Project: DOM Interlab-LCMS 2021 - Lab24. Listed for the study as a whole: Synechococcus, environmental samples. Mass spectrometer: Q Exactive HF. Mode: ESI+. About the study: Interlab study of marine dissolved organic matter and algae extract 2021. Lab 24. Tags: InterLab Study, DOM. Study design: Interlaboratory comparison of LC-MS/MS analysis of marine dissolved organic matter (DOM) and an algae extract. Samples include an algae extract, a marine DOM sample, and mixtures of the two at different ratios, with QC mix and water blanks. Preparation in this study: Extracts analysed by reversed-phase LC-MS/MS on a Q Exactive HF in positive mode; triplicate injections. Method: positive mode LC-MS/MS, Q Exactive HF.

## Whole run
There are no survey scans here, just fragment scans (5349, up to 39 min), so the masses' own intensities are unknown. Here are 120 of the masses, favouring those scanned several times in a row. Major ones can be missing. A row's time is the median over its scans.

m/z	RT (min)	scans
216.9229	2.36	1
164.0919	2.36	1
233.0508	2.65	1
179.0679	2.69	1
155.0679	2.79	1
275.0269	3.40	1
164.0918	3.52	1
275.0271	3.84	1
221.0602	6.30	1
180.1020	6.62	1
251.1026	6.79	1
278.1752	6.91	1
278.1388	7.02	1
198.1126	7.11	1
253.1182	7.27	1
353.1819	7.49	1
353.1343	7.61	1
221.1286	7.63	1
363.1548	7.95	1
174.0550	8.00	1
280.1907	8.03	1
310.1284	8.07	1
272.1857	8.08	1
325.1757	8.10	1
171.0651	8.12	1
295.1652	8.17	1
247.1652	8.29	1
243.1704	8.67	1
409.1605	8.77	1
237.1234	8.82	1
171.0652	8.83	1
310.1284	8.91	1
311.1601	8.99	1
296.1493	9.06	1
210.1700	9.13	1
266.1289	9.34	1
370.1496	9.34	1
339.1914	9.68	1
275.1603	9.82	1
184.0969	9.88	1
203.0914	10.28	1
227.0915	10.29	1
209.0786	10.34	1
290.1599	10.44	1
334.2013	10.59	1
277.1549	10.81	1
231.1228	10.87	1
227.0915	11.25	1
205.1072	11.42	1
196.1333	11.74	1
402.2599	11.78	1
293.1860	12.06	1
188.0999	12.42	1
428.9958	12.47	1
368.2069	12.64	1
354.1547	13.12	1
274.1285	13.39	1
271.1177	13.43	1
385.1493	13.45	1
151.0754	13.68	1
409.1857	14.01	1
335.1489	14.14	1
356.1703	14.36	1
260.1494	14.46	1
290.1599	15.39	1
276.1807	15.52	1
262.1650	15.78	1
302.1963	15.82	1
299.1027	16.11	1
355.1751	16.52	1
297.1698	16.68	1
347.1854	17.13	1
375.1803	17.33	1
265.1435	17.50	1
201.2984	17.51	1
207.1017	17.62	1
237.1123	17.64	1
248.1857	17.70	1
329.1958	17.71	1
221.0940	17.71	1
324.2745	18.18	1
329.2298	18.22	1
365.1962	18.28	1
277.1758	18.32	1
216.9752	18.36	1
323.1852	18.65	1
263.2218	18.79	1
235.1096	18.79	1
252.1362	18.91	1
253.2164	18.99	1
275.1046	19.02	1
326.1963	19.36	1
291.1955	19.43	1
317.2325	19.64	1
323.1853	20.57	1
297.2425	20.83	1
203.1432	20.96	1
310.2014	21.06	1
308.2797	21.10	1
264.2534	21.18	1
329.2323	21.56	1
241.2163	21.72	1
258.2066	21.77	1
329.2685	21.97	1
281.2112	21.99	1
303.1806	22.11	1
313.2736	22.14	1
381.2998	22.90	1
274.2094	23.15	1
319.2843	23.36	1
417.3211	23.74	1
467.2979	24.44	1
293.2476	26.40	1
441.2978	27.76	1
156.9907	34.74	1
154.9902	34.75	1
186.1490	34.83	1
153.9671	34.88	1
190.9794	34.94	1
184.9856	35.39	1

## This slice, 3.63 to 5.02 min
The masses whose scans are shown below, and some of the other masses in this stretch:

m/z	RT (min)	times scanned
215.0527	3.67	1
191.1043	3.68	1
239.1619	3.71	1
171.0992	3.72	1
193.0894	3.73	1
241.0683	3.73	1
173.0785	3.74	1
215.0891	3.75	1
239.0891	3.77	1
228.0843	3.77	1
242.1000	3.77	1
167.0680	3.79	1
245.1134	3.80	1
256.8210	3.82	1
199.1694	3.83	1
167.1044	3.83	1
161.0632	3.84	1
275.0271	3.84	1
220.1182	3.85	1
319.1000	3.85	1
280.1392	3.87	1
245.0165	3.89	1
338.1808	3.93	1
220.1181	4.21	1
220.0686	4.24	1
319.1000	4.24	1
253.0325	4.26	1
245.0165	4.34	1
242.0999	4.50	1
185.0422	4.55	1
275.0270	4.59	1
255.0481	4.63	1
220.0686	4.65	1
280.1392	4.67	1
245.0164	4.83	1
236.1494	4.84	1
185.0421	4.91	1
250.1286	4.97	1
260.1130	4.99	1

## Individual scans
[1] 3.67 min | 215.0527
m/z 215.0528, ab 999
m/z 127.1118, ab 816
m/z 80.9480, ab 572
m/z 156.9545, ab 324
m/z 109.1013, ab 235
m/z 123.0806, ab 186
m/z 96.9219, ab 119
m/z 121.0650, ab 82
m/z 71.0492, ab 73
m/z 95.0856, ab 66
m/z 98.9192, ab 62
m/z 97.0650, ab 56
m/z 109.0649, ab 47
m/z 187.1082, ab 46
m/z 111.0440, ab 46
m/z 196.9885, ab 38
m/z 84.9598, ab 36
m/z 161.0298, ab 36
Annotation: Ion formula probably C7H12NaO6+.

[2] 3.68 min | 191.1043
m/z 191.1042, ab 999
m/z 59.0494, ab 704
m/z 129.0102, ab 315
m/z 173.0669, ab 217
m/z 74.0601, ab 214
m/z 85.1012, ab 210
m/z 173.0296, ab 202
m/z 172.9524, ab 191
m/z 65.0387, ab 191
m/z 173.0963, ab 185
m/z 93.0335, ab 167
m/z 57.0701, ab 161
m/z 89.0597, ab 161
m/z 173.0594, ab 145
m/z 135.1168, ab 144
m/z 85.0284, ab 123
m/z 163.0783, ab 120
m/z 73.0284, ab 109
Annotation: Ion formula probably C10H16NaO2+. (p = 0.89).
Peak formulas, by exact mass:
  191.1042 precursor
  93.0335 C6H5O+
  85.1012 C6H13+ loss of C4H3NaO2
  85.0284 C4H5O2+ loss of C6H11Na
  73.0284 C3H5O2+ loss of C7H11Na
  65.0387 C5H5+ loss of C5H11NaO2
  59.0494 C3H7O+ loss of C7H9NaO
  57.0701 C4H9+ loss of C6H7NaO2

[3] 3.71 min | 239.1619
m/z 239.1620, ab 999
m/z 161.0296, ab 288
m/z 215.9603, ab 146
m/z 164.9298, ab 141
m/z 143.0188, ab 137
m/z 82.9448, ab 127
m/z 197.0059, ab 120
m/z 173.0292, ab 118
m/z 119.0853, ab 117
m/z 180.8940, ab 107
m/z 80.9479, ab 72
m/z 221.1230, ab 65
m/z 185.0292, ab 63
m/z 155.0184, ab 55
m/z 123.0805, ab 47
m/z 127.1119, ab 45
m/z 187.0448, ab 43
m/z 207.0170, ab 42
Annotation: Ion formula probably C12H24NaO3+. Another ion of the same compound would help confirm this.

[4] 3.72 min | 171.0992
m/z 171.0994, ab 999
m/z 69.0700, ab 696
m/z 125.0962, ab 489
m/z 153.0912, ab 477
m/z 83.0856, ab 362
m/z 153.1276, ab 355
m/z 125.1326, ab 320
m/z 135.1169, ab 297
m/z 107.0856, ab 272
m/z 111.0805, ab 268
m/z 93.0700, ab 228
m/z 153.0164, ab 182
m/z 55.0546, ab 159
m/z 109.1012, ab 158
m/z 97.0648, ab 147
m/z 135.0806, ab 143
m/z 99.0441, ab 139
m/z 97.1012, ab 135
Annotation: Small ions: 99.0441 C5H7O2+, 97.0648 C6H9O+.

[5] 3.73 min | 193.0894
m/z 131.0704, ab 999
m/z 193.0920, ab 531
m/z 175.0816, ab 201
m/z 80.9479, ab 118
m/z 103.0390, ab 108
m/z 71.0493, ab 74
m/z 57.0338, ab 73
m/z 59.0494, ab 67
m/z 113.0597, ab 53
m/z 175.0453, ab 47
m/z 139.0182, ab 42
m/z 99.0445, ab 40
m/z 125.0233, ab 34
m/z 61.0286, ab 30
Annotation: Ranked ion formulas (unconfirmed): C8H17O3S+ 0.90. The first would be C8H16O3S as [M+H]+. Under C8H17O3S+: peaks explained: 131.0704 C6H11O3+, 113.0597 C6H9O2+, 103.0390 C4H7O3+, 99.0445 C5H7O2+, 71.0493 C4H7O+, 59.0494 C3H7O+, 57.0338 C3H5O+.

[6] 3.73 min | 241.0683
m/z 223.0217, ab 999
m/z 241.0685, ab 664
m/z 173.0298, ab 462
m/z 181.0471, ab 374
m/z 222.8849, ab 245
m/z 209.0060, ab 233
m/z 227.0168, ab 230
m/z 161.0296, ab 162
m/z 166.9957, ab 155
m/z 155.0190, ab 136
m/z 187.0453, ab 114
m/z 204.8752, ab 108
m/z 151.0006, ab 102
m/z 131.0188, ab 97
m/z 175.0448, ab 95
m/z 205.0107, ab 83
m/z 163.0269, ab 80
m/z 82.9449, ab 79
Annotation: Composition C9H14NaO6+; not identified further.

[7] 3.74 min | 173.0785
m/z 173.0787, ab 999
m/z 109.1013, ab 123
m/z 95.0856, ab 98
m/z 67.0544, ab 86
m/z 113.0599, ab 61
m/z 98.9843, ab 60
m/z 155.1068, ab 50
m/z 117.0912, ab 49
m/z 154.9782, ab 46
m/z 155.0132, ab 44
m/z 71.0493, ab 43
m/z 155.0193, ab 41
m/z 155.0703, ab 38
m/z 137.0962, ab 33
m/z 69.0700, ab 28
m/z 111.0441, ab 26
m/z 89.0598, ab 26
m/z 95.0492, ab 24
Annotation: Ion C6H14NaO4+, likely [M+Na]+ of C6H14O4; structure open.

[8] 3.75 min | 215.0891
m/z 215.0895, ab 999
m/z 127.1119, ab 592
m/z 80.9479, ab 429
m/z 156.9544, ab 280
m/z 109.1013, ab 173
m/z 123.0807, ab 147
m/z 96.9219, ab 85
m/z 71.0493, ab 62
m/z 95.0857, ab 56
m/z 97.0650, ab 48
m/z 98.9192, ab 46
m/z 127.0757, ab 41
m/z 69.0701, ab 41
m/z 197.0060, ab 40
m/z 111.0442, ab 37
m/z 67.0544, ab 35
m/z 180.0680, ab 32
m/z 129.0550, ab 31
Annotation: Ion formula probably C8H16NaO5+. The call may need more than this one scan. (p = 0.74).
Peak formulas, by exact mass:
  215.0895 precursor
  129.0550 C6H9O3+
  127.0757 C7H11O2+
  123.0807 C8H11O+
  111.0442 C6H7O2+
  97.0650 C6H9O+
  95.0857 C7H11+
  71.0493 C4H7O+ loss of C4H9NaO4
  69.0701 C5H9+ loss of C3H7NaO5
  67.0544 C5H7+

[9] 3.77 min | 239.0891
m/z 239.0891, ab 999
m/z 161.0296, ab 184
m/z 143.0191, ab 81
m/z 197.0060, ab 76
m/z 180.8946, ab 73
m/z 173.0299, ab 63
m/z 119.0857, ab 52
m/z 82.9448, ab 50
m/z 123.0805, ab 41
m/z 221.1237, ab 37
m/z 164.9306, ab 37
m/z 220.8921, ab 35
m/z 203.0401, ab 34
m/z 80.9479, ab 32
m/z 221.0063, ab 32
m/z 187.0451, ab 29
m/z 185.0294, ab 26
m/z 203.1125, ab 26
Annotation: Ion formula probably C10H16NaO5+. Another ion of the same compound would help confirm this.

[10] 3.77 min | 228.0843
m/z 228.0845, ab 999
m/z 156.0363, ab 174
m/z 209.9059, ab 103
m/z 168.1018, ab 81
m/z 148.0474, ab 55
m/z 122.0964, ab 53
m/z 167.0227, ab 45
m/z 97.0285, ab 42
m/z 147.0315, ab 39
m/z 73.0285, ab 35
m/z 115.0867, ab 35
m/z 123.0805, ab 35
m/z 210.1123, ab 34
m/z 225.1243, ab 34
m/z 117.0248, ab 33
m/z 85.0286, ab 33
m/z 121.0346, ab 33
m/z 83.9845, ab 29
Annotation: Small ions: 85.0286 C4H5O2+, 73.0285 C3H5O2+.

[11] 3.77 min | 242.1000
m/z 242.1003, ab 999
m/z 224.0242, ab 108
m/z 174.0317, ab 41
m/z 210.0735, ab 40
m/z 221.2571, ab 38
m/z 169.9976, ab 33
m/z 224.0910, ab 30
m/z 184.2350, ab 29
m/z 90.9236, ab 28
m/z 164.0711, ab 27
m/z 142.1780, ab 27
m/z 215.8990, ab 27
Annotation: Composition C9H17NNaO5+; not identified further. Another ion of the same compound would help confirm this.

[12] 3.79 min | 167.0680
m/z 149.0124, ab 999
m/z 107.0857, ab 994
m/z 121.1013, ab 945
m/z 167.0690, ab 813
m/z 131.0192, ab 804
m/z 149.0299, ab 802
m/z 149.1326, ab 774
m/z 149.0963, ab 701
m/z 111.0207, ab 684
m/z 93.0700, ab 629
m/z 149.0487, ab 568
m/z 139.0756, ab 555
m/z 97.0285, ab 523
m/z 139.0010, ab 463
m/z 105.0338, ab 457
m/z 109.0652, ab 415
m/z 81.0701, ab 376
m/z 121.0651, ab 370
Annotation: Small ions: 97.0285 C5H5O2+, 81.0701 C6H9+.

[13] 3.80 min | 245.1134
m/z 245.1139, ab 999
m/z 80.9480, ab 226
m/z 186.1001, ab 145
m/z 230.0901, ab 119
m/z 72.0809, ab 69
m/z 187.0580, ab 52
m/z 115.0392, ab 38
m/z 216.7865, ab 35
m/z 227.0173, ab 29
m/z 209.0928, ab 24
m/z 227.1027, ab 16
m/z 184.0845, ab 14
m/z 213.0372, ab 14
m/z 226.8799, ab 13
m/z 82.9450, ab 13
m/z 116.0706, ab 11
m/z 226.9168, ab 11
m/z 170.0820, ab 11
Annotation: Composition C10H17N2O5+; not identified further. (p = 0.99).
Peak formulas, by exact mass:
  245.1139 precursor
  230.0901 C9H14N2O5+•
  227.1027 C10H15N2O4+ loss of H2O
  209.0928 C10H13N2O3+ loss of 2 H2O
  170.0820 C8H12NO3+ loss of C2H5NO2
  116.0706 C5H10NO2+ loss of C5H7NO3
  115.0392 C5H7O3+ loss of C5H10N2O2
  72.0809 C4H10N+ loss of C6H7NO5

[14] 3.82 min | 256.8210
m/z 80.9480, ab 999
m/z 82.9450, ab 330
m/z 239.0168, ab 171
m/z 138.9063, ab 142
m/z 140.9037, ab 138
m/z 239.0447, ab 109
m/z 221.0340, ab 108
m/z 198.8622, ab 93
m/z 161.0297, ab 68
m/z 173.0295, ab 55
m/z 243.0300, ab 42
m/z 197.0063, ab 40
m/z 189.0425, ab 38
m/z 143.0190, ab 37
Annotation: Reads as inorganic or metal-containing ion. (p = 0.80)

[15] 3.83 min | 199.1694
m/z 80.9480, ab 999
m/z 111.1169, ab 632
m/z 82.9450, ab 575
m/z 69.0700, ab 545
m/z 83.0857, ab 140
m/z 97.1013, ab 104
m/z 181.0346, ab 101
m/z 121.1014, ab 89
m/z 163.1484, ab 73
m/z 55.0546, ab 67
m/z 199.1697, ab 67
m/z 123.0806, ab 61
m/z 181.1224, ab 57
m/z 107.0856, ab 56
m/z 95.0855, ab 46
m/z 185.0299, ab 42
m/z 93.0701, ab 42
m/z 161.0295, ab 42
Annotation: Composition C12H23O2+; not identified further.

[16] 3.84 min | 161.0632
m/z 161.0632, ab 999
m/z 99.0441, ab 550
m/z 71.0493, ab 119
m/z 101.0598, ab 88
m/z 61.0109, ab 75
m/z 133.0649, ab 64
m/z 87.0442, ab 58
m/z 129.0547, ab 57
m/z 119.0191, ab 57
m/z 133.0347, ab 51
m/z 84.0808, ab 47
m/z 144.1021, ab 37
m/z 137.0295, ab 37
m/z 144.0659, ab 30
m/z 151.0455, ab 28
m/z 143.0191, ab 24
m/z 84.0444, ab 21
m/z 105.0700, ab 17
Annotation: Ion formula probably C7H13O2S+. The call may need more than this one scan. (p = 0.70).
Peak formulas, by exact mass:
  161.0632 precursor
  101.0598 C5H9O2+ loss of C2H4S
  99.0441 C5H7O2+ loss of C2H6S
  87.0442 C4H7O2+ loss of C3H6S
  71.0493 C4H7O+ loss of C3H6OS
  61.0109 C2H5S+ loss of C5H8O2

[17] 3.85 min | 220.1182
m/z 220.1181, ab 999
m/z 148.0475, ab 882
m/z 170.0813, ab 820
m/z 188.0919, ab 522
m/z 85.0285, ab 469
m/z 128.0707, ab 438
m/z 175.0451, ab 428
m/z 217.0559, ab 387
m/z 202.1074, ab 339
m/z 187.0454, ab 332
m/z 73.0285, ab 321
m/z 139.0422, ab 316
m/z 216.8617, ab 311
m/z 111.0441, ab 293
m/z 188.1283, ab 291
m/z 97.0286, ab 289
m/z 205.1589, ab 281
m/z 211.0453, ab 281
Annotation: Ion C9H18NO5+, likely [M+H]+ of C9H17NO5; structure open. (p = 0.93).
Peak formulas, by exact mass:
  220.1181 precursor
  202.1074 C9H16NO4+ loss of H2O
  188.0919 C8H14NO4+ loss of CH4O
  170.0813 C8H12NO3+
  128.0707 C6H10NO2+ loss of C3H8O3
  111.0441 C6H7O2+
  97.0286 C5H5O2+
  85.0285 C4H5O2+ loss of C5H13NO3
  73.0285 C3H5O2+ loss of C6H13NO3

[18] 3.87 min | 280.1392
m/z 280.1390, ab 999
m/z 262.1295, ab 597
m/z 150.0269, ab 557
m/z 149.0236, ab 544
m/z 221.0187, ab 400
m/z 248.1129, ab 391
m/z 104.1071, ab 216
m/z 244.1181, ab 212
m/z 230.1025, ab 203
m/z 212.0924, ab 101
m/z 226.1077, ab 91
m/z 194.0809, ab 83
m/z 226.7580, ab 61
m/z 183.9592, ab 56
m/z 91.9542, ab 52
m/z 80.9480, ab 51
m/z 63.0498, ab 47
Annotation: Ion C11H22NO7+, likely [M+H]+ of C11H21NO7; structure open. (p = 0.71).
Peak formulas, by exact mass:
  280.1390 precursor
  262.1295 C11H20NO6+ loss of H2O
  248.1129 C10H18NO6+ loss of CH4O
  244.1181 C11H18NO5+ loss of 2 H2O
  230.1025 C10H16NO5+
  226.1077 C11H16NO4+ loss of 3 H2O
  212.0924 C10H14NO4+
  194.0809 C10H12NO3+
  149.0236 C8H5O3+
  104.1071 C5H14NO+ loss of C6H8O6

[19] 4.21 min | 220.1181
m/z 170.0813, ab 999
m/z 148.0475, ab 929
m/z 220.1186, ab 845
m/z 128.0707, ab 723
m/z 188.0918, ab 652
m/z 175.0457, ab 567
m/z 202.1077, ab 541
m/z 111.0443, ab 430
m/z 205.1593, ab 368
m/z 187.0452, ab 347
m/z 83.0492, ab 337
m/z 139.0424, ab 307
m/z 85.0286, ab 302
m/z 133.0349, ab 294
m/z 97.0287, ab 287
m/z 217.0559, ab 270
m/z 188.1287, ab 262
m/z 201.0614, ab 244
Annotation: Ion C9H18NO5+, likely [M+H]+ of C9H17NO5; structure open. (p = 0.94).
Peak formulas, by exact mass:
  220.1186 precursor
  202.1077 C9H16NO4+ loss of H2O
  188.0918 C8H14NO4+ loss of CH4O
  170.0813 C8H12NO3+
  128.0707 C6H10NO2+ loss of C3H8O3
  111.0443 C6H7O2+
  97.0287 C5H5O2+
  85.0286 C4H5O2+ loss of C5H13NO3
  83.0492 C5H7O+ loss of C4H11NO4

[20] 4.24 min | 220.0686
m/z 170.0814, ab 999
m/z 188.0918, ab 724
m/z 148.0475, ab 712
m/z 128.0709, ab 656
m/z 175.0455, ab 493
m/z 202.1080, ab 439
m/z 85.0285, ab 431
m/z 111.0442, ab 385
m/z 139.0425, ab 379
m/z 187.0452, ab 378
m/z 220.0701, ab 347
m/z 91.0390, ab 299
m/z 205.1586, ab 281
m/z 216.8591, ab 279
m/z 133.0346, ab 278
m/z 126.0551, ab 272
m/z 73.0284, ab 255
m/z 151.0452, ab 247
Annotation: Small ions: 128.0709 C6H10NO2+, 126.0551 C6H8NO2+, 111.0442 C6H7O2+, 91.0390 C3H7O3+, 85.0285 C4H5O2+, 73.0284 C3H5O2+.

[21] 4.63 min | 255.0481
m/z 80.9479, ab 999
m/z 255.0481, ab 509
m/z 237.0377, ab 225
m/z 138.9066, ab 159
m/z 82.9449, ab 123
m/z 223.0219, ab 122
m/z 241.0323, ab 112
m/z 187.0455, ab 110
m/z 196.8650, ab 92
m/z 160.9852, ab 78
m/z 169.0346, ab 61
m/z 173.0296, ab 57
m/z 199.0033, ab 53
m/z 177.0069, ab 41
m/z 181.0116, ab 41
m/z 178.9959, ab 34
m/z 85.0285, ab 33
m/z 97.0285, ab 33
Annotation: Precursor loses H2O to 237.0377, CH4O to 223.0219.

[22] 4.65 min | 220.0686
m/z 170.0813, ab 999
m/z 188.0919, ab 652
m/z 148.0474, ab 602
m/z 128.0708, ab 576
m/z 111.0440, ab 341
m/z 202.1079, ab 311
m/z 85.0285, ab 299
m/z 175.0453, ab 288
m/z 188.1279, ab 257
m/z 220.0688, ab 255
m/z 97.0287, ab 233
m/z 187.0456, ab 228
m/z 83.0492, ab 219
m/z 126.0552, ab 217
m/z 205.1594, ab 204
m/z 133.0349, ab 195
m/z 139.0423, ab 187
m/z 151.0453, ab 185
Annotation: Small ions: 128.0708 C6H10NO2+, 126.0552 C6H8NO2+, 111.0440 C6H7O2+, 97.0287 C5H5O2+, 85.0285 C4H5O2+, 83.0492 C5H7O+.

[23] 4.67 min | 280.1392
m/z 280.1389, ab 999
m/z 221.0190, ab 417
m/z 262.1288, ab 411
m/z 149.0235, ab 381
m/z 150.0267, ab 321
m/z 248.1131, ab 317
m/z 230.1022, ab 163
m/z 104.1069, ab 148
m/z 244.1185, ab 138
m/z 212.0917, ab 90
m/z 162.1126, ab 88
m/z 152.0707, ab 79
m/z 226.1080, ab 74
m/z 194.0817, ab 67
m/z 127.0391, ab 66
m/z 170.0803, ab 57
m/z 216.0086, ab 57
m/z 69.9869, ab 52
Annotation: Ion C11H22NO7+, likely [M+H]+ of C11H21NO7; structure open. (p = 0.70).
Peak formulas, by exact mass:
  280.1389 precursor
  262.1288 C11H20NO6+ loss of H2O
  248.1131 C10H18NO6+ loss of CH4O
  244.1185 C11H18NO5+ loss of 2 H2O
  230.1022 C10H16NO5+
  226.1080 C11H16NO4+ loss of 3 H2O
  212.0917 C10H14NO4+
  194.0817 C10H12NO3+
  162.1126 C7H16NO3+ loss of C4H6O4
  152.0707 C8H10NO2+
  149.0235 C8H5O3+
  127.0391 C6H7O3+
  104.1069 C5H14NO+ loss of C6H8O6

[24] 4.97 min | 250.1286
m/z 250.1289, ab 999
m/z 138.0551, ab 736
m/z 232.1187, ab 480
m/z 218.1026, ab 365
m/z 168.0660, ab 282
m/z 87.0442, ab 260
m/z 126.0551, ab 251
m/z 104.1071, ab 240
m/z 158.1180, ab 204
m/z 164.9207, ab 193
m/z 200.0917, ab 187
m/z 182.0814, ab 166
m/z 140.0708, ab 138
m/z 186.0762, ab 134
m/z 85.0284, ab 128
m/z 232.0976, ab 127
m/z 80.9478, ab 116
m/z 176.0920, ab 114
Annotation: Ion C10H20NO6+, likely [M+H]+ of C10H19NO6; structure open. (p = 0.89).
Peak formulas, by exact mass:
  250.1289 precursor
  232.1187 C10H18NO5+ loss of H2O
  218.1026 C9H16NO5+ loss of CH4O
  200.0917 C9H14NO4+
  186.0762 C8H12NO4+
  182.0814 C9H12NO3+
  176.0920 C7H14NO4+ loss of C3H6O2
  168.0660 C8H10NO3+
  158.1180 C8H16NO2+ loss of C2H4O4
  140.0708 C7H10NO2+
  138.0551 C7H8NO2+
  126.0551 C6H8NO2+
  104.1071 C5H14NO+ loss of C5H6O5
  87.0442 C4H7O2+ loss of C6H13NO4
  85.0284 C4H5O2+ loss of C6H15NO4

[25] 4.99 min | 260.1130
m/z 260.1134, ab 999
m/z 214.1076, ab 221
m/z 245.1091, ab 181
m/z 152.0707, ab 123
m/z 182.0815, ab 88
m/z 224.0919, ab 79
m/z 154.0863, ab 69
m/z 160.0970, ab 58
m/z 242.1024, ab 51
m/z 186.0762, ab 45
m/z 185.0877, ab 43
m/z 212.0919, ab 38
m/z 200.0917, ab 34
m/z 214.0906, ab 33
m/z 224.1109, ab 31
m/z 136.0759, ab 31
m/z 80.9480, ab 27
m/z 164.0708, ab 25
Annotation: Ion C11H18NO6+, likely [M+H]+ of C11H17NO6; structure open. (p = 0.90).
Peak formulas, by exact mass:
  260.1134 precursor
  242.1024 C11H16NO5+ loss of H2O
  224.0919 C11H14NO4+ loss of 2 H2O
  214.1076 C10H16NO4+ loss of CH2O2
  212.0919 C10H14NO4+ loss of CH4O2
  200.0917 C9H14NO4+ loss of C2H4O2
  186.0762 C8H12NO4+ loss of C3H6O2
  182.0815 C9H12NO3+ loss of C2H6O3
  164.0708 C9H10NO2+
  160.0970 C7H14NO3+ loss of C4H4O3
  154.0863 C8H12NO2+ loss of C3H6O4
  152.0707 C8H10NO2+ loss of C3H8O4
  136.0759 C8H10NO+ loss of C3H8O5

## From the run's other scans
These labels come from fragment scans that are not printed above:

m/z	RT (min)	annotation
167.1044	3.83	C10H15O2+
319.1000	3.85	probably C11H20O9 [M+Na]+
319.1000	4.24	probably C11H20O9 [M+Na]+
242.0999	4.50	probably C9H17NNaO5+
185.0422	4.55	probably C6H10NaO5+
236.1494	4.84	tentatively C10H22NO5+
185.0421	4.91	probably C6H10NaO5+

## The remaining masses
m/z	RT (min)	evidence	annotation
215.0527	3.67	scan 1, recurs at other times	tentatively C7H12NaO6+ (perhaps background, or a peak's tail)
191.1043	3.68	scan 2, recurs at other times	tentatively C10H16NaO2+ (perhaps background, or a peak's tail)
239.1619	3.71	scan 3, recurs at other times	tentatively C12H24NaO3+ (perhaps background, or a peak's tail)
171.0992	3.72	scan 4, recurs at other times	unlabelled (perhaps background, or a peak's tail)
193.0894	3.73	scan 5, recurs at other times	unlabelled (perhaps background, or a peak's tail)
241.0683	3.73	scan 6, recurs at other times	probably C9H14NaO6+ (perhaps background, or a peak's tail)
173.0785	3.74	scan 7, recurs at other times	probably C6H14O4 [M+Na]+ (perhaps background, or a peak's tail)
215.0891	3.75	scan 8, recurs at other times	tentatively C8H16NaO5+ (perhaps background, or a peak's tail)
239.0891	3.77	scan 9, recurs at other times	tentatively C10H16NaO5+ (perhaps background, or a peak's tail)
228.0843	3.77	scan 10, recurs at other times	unlabelled (perhaps background, or a peak's tail)
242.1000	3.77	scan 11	probably C9H17NNaO5+
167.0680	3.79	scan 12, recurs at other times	unlabelled (perhaps background, or a peak's tail)
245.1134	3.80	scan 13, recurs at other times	C10H17N2O5+ (perhaps background, or a peak's tail)
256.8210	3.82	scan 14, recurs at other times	probably an inorganic or metal-containing ion (perhaps background, or a peak's tail)
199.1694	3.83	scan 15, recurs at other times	probably C12H23O2+ (perhaps background, or a peak's tail)
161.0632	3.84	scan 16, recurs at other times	tentatively C7H13O2S+ (perhaps background, or a peak's tail)
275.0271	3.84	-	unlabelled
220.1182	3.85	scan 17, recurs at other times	probably C9H17NO5 [M+H]+ (perhaps background, or a peak's tail)
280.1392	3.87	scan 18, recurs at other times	probably C11H21NO7 [M+H]+ (perhaps background, or a peak's tail)
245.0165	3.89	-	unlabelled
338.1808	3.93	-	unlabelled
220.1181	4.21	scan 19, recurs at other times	probably C9H17NO5 [M+H]+ (perhaps background, or a peak's tail)
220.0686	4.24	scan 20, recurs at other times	unlabelled (perhaps background, or a peak's tail)
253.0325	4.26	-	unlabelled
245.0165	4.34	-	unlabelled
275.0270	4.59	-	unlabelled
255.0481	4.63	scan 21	unlabelled
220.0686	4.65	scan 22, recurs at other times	unlabelled (perhaps background, or a peak's tail)
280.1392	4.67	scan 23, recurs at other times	probably C11H21NO7 [M+H]+ (perhaps background, or a peak's tail)
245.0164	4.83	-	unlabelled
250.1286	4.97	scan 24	probably C10H19NO6 [M+H]+
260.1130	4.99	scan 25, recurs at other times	probably C11H17NO6 [M+H]+ (perhaps background, or a peak's tail)